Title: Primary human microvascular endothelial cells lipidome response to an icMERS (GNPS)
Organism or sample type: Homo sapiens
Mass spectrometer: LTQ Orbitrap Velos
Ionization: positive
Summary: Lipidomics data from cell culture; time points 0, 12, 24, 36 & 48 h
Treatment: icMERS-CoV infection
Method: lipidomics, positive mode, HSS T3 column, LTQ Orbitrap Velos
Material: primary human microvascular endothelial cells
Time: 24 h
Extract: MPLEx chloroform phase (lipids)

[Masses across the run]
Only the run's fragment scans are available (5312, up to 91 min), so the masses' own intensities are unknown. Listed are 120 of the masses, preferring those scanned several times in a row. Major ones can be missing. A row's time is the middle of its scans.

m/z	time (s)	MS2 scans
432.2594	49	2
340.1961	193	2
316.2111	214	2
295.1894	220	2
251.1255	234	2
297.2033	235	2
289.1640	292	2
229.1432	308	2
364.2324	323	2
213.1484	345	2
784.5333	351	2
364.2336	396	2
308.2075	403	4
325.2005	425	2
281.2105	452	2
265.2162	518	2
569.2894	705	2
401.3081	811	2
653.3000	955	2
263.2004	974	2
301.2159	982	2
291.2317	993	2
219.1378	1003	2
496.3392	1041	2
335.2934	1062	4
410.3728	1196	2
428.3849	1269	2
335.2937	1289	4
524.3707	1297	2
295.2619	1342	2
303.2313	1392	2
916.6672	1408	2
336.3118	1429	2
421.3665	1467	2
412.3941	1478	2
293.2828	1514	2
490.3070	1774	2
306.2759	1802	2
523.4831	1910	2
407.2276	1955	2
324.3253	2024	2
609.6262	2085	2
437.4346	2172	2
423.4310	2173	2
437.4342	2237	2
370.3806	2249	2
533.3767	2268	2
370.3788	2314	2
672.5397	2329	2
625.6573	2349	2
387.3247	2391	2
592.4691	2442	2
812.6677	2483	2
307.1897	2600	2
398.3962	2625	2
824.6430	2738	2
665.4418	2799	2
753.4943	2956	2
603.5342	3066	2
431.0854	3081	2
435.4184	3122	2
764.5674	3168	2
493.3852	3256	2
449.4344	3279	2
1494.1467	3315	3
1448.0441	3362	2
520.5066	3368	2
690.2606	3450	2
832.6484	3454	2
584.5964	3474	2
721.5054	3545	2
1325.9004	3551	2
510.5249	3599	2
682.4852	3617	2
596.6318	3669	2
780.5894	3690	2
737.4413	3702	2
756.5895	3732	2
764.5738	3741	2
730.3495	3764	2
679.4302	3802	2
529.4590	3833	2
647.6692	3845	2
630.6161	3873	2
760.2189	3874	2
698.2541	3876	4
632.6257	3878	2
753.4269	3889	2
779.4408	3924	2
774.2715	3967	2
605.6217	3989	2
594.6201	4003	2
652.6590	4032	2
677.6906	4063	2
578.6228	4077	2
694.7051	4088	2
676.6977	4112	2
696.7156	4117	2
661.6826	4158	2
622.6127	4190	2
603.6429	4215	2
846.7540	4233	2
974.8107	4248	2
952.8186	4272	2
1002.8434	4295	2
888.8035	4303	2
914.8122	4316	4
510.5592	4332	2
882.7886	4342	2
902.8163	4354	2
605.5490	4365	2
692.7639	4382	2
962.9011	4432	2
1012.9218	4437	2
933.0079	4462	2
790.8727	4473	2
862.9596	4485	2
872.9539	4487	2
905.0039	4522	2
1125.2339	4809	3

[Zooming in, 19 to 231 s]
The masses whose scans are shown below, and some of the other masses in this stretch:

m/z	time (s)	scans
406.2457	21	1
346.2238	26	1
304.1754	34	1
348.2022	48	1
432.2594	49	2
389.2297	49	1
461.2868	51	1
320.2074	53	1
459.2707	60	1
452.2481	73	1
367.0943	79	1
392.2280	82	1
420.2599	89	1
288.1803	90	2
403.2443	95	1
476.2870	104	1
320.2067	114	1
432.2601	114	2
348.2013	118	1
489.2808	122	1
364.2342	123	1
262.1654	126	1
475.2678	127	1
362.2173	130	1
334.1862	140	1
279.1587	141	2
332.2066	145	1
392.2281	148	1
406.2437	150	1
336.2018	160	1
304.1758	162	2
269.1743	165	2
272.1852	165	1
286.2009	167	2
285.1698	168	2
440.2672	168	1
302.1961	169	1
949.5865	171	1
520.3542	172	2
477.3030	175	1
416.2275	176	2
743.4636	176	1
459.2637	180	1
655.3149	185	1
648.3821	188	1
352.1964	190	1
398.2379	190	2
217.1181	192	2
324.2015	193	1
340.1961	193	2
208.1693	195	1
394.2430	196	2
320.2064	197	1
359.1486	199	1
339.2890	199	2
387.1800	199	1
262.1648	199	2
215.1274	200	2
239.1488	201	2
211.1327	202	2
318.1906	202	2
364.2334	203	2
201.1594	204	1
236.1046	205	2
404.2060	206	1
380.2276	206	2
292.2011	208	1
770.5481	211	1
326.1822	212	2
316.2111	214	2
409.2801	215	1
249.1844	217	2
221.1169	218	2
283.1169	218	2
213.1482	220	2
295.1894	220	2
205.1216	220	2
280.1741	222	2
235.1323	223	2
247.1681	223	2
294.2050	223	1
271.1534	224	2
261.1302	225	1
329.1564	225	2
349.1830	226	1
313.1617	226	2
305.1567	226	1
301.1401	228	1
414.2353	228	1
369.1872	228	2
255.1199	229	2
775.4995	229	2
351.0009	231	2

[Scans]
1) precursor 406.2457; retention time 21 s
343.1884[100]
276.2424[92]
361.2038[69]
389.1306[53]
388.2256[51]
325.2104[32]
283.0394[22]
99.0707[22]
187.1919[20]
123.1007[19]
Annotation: No annotation.

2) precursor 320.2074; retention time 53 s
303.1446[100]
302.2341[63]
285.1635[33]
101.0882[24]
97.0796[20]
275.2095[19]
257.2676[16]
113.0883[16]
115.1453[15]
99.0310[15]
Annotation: No annotation.

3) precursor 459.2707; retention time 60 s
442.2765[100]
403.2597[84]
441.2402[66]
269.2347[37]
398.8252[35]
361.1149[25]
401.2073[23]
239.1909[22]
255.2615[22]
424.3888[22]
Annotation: Tentative composition C25H40NaO6+. Some main peaks are unassigned, so the spectrum may be mixed.

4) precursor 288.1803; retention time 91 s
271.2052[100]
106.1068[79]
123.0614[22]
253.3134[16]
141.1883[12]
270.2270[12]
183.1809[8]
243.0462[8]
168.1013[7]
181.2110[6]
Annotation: Tentative composition C14H26NO5+. A better scan would help confirm this. Some main peaks are unassigned, so the spectrum may be mixed.

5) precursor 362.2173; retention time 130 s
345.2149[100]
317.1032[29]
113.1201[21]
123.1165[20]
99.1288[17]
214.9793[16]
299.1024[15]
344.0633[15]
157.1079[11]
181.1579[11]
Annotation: Fragments with one fitting formula: 157.1079 C6H13N4O+, 123.1165 C9H15+. Tentative formulas, best first: C18H36NO2S2+, score 0.09; C17H32NO7+, score 0.08.

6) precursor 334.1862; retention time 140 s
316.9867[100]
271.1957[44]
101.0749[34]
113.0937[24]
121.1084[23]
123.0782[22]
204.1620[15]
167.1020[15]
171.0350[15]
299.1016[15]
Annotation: Unknown.

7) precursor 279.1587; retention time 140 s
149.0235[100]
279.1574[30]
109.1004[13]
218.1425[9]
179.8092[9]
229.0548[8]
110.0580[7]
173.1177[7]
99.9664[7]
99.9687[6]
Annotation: C16H23O4+; most likely C16H22O4 as [M+H]+. No structure assigned. Confidence 0.97. Likely class: Benzene and substituted derivatives.
Peak formulas, by exact mass:
- 109.1004 = C8H13+
- 149.0235 = C8H5O3+
- 173.1177 = C9H17O3+
- 279.1574 = C16H23O4+ precursor

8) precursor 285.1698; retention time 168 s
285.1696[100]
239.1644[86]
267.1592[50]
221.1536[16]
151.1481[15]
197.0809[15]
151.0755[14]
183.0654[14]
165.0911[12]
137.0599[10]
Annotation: Composition C15H25O5+; not identified further. Confidence 1.00.
Peak formulas, by exact mass:
- 137.0599 = C8H9O2+
- 151.0755 = C9H11O2+
- 151.1481 = C11H19+
- 165.0911 = C10H13O2+
- 183.0654 = C9H11O4+
- 197.0809 = C10H13O4+ (C5H12O lost)
- 221.1536 = C14H21O2+ (CH2O2 + H2O lost)
- 239.1644 = C14H23O3+ (CH2O2 lost)
- 267.1592 = C15H23O4+ (H2O lost)
- 285.1696 = C15H25O5+ precursor

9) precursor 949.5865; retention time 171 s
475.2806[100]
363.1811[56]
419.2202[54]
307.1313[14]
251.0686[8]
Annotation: Tentative composition C56H87O8P2+. Another ion of the same compound would help confirm this.

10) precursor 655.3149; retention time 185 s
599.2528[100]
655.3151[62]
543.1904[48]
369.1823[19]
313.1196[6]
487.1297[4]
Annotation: Tentative composition C27H52NaO16+. Another ion of the same compound would help confirm this. Confidence 0.51.
Peak formulas, by exact mass:
- 543.1904 = C19H36NaO16+
- 599.2528 = C23H44NaO16+ (C4H8 lost)
- 655.3151 = C27H52NaO16+ precursor

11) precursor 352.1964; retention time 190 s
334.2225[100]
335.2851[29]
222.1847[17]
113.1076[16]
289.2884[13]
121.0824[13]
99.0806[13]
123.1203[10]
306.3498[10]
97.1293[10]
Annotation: Fragments with one fitting formula: 113.1076 C6H13N2+, 99.0806 C6H11O+.

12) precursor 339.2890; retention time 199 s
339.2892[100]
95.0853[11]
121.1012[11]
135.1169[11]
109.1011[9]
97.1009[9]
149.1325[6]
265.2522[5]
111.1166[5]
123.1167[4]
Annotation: Composition C21H39O3+; not identified further. Confidence 1.00.
Peak formulas, by exact mass:
- 95.0853 = C7H11+
- 97.1009 = C7H13+
- 109.1011 = C8H13+
- 111.1166 = C8H15+
- 121.1012 = C9H13+
- 123.1167 = C9H15+
- 135.1169 = C10H15+
- 149.1325 = C11H17+
- 265.2522 = C18H33O+ (C3H6O2 lost)
- 339.2892 = C21H39O3+ precursor

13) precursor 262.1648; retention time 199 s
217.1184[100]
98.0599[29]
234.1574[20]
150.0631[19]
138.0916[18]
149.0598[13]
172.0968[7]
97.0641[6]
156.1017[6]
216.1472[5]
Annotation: Fragments with one fitting formula: 172.0968 C8H14NO3+, 156.1017 C8H14NO2+, 98.0599 C5H8NO+.

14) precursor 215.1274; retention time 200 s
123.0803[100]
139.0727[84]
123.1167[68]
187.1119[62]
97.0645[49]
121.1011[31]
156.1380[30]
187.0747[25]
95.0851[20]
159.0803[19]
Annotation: Tentative composition C11H19O4+. The call may need more than this one scan.

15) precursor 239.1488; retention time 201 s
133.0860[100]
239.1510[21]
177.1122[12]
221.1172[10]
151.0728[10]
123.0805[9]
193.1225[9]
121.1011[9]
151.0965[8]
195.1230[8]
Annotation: [M+H]+ of C10H22O6, probably pentaethylene glycol, OCCOCCOCCOCCOCCO. Confidence 0.86. Likely class: Organooxygen compounds.
Chance of each structure for C10H22O6 [M+H]+:
- pentaethylene glycol, OCCOCCOCCOCCOCCO 0.86
- not listed 0.14
Peak formulas, by exact mass:
- 121.1011 = C9H13+
- 123.0805 = C8H11O+
- 133.0860 = C6H13O3+
- 151.0965 = C6H15O4+ (C4H8O2 lost)
- 177.1122 = C8H17O4+ (C2H6O2 lost)
- 195.1230 = C8H19O5+ (C2H4O lost)
- 239.1510 = C10H23O6+ precursor

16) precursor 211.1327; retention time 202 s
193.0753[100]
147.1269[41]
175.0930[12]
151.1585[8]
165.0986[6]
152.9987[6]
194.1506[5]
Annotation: Composition C12H19O3+; not identified further. A better scan would help confirm this. Some main peaks are unassigned, so the spectrum may be mixed.

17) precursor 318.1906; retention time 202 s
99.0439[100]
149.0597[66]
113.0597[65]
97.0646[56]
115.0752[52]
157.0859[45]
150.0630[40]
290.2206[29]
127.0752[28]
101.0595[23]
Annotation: Tentative formulas, best first: C15H28NO6+, score 0.56. If C15H28NO6+: fragment formulas: 157.0859 C8H13O3+, 149.0597 C9H9O2+, 127.0752 C7H11O2+, 115.0752 C6H11O2+, 113.0597 C6H9O2+, 101.0595 C5H9O2+, 99.0439 C5H7O2+, 97.0646 C6H9O+.

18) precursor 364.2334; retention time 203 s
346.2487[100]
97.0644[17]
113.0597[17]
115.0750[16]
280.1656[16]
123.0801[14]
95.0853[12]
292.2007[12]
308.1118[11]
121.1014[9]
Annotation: Fragments with one fitting formula: 121.1014 C9H13+, 113.0597 C6H9O2+, 95.0853 C7H11+.

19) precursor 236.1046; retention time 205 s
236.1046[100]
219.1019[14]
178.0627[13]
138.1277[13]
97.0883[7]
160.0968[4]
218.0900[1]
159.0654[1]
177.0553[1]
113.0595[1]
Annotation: Precursor loses H3PO4 to 138.1277. Fragments with one fitting formula: 160.0968 C7H14NO3+, 138.1277 C9H16N+, 113.0595 C6H9O2+.

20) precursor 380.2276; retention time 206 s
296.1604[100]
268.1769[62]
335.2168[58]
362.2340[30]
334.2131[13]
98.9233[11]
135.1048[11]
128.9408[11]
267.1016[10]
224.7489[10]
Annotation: Tentative composition C17H34NO8+. Another ion of the same compound would help confirm this.

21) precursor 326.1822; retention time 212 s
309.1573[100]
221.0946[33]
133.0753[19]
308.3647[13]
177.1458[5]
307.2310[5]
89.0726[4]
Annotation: Composition C13H28NO8+; not identified further. A better scan would help confirm this.

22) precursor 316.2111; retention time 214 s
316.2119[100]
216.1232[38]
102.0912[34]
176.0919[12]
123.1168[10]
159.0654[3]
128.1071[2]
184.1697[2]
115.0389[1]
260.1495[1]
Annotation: Tentatively COC(=O)CCC(=O)OCCN1C(C)(C)CC(O)CC1(C)C or a related isomer (C16H29NO5, [M+H]+). Confidence 0.52. Likely class: Fatty Acyls.
Chance of each structure for C16H29NO5 [M+H]+:
- COC(=O)CCC(=O)OCCN1C(C)(C)CC(O)CC1(C)C 0.37
- C=C(CC(=O)OC)OOCCN1C(C)(C)CC(O)CC1(C)C 0.07
- COC(=O)CCC(=O)OCCN1C(C)(C)CCC(O)C1(C)C 0.05
- not listed 0.51
Peak formulas, by exact mass:
- 102.0912 = C5H12NO+
- 123.1168 = C9H15+
- 128.1071 = C7H14NO+
- 159.0654 = C7H11O4+
- 176.0919 = C7H14NO4+
- 184.1697 = C11H22NO+
- 216.1232 = C10H18NO4+
- 316.2119 = C16H30NO5+ precursor

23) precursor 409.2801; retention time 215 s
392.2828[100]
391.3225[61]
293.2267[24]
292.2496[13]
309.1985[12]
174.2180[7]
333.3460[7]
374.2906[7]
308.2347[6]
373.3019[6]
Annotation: Tentative composition C21H37N4O4+. Another ion of the same compound would help confirm this. Some main peaks are unassigned, so the spectrum may be mixed.

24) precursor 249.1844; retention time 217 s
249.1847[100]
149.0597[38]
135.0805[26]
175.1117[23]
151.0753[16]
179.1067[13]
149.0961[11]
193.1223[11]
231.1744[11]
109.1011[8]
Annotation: Composition C16H25O2+; not identified further. Confidence 1.00.
Peak formulas, by exact mass:
- 109.1011 = C8H13+
- 135.0805 = C9H11O+
- 149.0597 = C9H9O2+
- 149.0961 = C10H13O+
- 151.0753 = C9H11O2+ (C7H14 lost)
- 175.1117 = C12H15O+ (C4H10O lost)
- 179.1067 = C11H15O2+ (C5H10 lost)
- 193.1223 = C12H17O2+ (C4H8 lost)
- 231.1744 = C16H23O+ (H2O lost)
- 249.1847 = C16H25O2+ precursor

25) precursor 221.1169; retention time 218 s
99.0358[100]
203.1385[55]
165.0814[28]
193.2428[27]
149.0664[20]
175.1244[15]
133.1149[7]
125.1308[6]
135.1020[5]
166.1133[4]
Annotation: Composition C13H17O3+; not identified further. A better scan would help confirm this. Some main peaks are unassigned, so the spectrum may be mixed.

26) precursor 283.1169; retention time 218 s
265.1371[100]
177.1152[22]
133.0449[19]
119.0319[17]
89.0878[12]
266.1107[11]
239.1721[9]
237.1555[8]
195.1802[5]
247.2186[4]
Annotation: Composition C14H19O6+; not identified further. A better scan would help confirm this. Some main peaks are unassigned, so the spectrum may be mixed.

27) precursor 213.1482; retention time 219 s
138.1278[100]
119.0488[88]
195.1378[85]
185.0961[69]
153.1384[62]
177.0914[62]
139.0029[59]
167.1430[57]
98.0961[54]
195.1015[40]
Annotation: C12H21O3+; most likely C12H20O3 as [M+H]+. No structure assigned.

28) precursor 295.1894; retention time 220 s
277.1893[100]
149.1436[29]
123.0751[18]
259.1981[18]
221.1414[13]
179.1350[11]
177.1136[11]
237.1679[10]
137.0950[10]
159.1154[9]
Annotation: Composition C17H27O4+; not identified further. A better scan would help confirm this. Some main peaks are unassigned, so the spectrum may be mixed.

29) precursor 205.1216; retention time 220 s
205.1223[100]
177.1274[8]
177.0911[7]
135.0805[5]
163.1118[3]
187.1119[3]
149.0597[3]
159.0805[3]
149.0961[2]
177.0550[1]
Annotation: Composition C13H17O2+; not identified further. Confidence 0.99.
Peak formulas, by exact mass:
- 135.0805 = C9H11O+ (C4H6O lost)
- 149.0597 = C9H9O2+ (C4H8 lost)
- 149.0961 = C10H13O+ (C3H4O lost)
- 159.0805 = C11H11O+ (C2H6O lost)
- 163.1118 = C11H15O+ (C2H2O lost)
- 177.0911 = C11H13O2+ (C2H4 lost)
- 177.1274 = C12H17O+ (CO lost)
- 187.1119 = C13H15O+ (H2O lost)
- 205.1223 = C13H17O2+ precursor

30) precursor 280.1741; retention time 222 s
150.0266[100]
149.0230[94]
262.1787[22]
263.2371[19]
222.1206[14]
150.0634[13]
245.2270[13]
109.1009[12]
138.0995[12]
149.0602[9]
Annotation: Fragments with one fitting formula: 109.1009 C8H13+.

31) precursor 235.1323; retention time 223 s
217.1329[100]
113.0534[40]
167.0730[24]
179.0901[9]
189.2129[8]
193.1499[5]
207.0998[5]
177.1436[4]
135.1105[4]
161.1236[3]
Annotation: Composition C14H19O3+; not identified further. A better scan would help confirm this. Some main peaks are unassigned, so the spectrum may be mixed.

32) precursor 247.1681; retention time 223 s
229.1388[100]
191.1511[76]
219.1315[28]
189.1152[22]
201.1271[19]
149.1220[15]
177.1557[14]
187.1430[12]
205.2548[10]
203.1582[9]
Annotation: Composition C16H23O2+; not identified further. A better scan would help confirm this. Some main peaks are unassigned, so the spectrum may be mixed.

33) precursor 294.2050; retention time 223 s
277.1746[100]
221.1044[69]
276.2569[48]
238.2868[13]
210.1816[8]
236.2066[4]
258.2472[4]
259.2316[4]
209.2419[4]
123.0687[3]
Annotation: Tentative composition C17H28NO3+. A better scan would help confirm this.

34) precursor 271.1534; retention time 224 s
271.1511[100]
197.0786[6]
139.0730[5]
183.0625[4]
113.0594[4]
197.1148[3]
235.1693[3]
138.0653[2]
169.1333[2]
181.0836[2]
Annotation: No annotation.

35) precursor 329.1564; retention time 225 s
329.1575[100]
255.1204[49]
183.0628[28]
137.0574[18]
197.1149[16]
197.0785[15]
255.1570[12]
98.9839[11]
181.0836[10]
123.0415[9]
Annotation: Tentative composition C14H26NaO7+. Another ion of the same compound would help confirm this. Confidence 0.63.
Peak formulas, by exact mass:
- 123.0415 = C5H8NaO2+
- 137.0574 = C6H10NaO2+
- 181.0836 = C8H14NaO3+
- 183.0628 = C7H12NaO4+
- 197.0785 = C8H14NaO4+
- 197.1149 = C9H18NaO3+
- 255.1204 = C11H20NaO5+ (C3H6O2 lost)
- 255.1570 = C12H24NaO4+ (C2H2O3 lost)
- 329.1575 = C14H26NaO7+ precursor

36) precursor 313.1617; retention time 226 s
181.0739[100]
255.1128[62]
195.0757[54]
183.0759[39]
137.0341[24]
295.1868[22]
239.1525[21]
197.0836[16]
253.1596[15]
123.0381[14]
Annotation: Tentative composition C14H26NaO6+. A better scan would help confirm this. Some main peaks are unassigned, so the spectrum may be mixed.

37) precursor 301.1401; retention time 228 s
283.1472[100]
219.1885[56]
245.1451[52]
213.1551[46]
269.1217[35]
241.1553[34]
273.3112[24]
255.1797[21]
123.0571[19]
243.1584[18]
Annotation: Tentative composition C16H22NaO4+.

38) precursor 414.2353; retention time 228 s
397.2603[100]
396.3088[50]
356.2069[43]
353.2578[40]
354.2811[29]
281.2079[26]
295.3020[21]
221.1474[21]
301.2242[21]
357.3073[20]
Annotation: Tentative composition C21H33N3NaO4+. Another ion of the same compound would help confirm this.

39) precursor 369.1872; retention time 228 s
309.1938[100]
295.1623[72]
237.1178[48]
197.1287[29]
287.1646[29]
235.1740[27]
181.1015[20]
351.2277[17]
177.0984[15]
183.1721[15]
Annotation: Tentative composition C17H30NaO7+. A better scan would help confirm this. Some main peaks are unassigned, so the spectrum may be mixed.

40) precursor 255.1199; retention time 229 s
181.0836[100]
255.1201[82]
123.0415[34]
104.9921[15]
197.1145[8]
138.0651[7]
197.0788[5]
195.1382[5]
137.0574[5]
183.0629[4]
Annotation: Tentative composition C11H20NaO5+. Confidence 0.65.
Peak formulas, by exact mass:
- 123.0415 = C5H8NaO2+
- 137.0574 = C6H10NaO2+
- 181.0836 = C8H14NaO3+ (C3H6O2 lost)
- 183.0629 = C7H12NaO4+ (C4H8O lost)
- 197.0788 = C8H14NaO4+ (C3H6O lost)
- 197.1145 = C9H18NaO3+ (C2H2O2 lost)
- 255.1201 = C11H20NaO5+ precursor

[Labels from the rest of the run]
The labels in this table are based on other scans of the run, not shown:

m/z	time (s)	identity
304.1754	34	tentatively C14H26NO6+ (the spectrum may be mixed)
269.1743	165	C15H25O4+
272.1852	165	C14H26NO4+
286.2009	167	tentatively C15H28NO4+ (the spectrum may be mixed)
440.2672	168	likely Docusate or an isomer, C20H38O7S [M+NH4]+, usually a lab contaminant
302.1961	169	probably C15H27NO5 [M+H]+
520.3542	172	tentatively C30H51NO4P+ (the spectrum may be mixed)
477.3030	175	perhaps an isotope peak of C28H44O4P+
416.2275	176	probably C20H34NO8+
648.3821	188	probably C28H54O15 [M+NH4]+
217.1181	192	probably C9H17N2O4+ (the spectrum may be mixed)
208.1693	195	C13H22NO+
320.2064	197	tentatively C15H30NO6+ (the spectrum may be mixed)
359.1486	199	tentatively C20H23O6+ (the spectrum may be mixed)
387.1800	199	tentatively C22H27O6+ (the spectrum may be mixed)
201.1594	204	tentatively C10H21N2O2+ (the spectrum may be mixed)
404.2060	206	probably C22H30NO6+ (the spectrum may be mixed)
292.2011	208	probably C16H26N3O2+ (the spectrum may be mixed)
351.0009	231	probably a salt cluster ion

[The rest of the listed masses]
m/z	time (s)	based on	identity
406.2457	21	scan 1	not assigned
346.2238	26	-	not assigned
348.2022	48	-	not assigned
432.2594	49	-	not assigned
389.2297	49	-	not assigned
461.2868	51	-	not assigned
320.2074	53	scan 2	not assigned
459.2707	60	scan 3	tentatively C25H40NaO6+ (the spectrum may be mixed)
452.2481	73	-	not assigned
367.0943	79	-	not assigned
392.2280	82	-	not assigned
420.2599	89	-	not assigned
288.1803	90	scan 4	tentatively C14H26NO5+ (the spectrum may be mixed)
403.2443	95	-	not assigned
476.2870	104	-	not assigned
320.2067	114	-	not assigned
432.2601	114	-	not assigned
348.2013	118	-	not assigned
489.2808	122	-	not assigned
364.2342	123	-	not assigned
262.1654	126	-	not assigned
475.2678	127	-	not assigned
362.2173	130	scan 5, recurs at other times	not assigned (perhaps background, or a peak's tail)
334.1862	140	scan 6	not assigned
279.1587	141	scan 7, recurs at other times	probably C16H22O4 [M+H]+ (perhaps background, or a peak's tail)
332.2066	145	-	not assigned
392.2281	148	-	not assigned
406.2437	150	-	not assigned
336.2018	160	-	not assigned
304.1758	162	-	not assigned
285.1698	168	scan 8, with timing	probably [M+H-NH3]+ of the molecule that gives 302.1961 (C15H27NO5)
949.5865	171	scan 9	tentatively C56H87O8P2+
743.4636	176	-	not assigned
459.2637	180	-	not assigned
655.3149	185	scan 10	tentatively C27H52NaO16+
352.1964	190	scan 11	not assigned
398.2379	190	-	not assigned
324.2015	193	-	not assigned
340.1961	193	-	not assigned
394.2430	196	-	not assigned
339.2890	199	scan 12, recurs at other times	C21H39O3+ (perhaps background, or a peak's tail)
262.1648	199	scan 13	not assigned
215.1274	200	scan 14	tentatively C11H19O4+
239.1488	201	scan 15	likely pentaethylene glycol, C10H22O6 [M+H]+, usually a lab contaminant
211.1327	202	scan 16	probably C12H19O3+ (the spectrum may be mixed)
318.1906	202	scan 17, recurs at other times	not assigned (perhaps background, or a peak's tail)
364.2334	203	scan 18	not assigned
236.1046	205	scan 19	not assigned
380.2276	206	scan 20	tentatively C17H34NO8+
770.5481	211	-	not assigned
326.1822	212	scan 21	probably C13H28NO8+
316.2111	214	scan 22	tentatively COC(=O)CCC(=O)OCCN1C(C)(C)CC(O)CC1(C)C or an isomer, C16H29NO5 [M+H]+, usually a lab contaminant
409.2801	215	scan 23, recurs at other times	tentatively C21H37N4O4+ (the spectrum may be mixed) (perhaps background, or a peak's tail)
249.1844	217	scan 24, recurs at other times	C16H25O2+ (perhaps background, or a peak's tail)
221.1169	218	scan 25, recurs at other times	probably C13H17O3+ (the spectrum may be mixed) (perhaps background, or a peak's tail)
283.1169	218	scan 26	probably C14H19O6+ (the spectrum may be mixed)
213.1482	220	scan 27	probably C12H20O3 [M+H]+
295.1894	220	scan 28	probably C17H27O4+ (the spectrum may be mixed)
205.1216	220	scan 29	C13H17O2+
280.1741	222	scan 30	not assigned
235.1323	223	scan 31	probably C14H19O3+ (the spectrum may be mixed)
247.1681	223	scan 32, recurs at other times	probably C16H23O2+ (the spectrum may be mixed) (perhaps background, or a peak's tail)
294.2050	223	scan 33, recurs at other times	tentatively C17H28NO3+ (perhaps background, or a peak's tail)
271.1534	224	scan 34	not assigned
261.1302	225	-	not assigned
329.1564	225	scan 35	tentatively C14H26NaO7+
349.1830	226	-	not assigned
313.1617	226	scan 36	tentatively C14H26NaO6+ (the spectrum may be mixed)
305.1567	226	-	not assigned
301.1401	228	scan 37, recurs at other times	tentatively C16H22NaO4+ (perhaps background, or a peak's tail)
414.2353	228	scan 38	tentatively C21H33N3NaO4+
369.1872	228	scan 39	tentatively C17H30NaO7+ (the spectrum may be mixed)
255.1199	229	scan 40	tentatively C11H20NaO5+
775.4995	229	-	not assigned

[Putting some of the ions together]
- At 169 s, 2 masses probably come from one molecule, C15H27NO5: 302.1961 [M+H]+ and 285.1698 [M+H-NH3]+.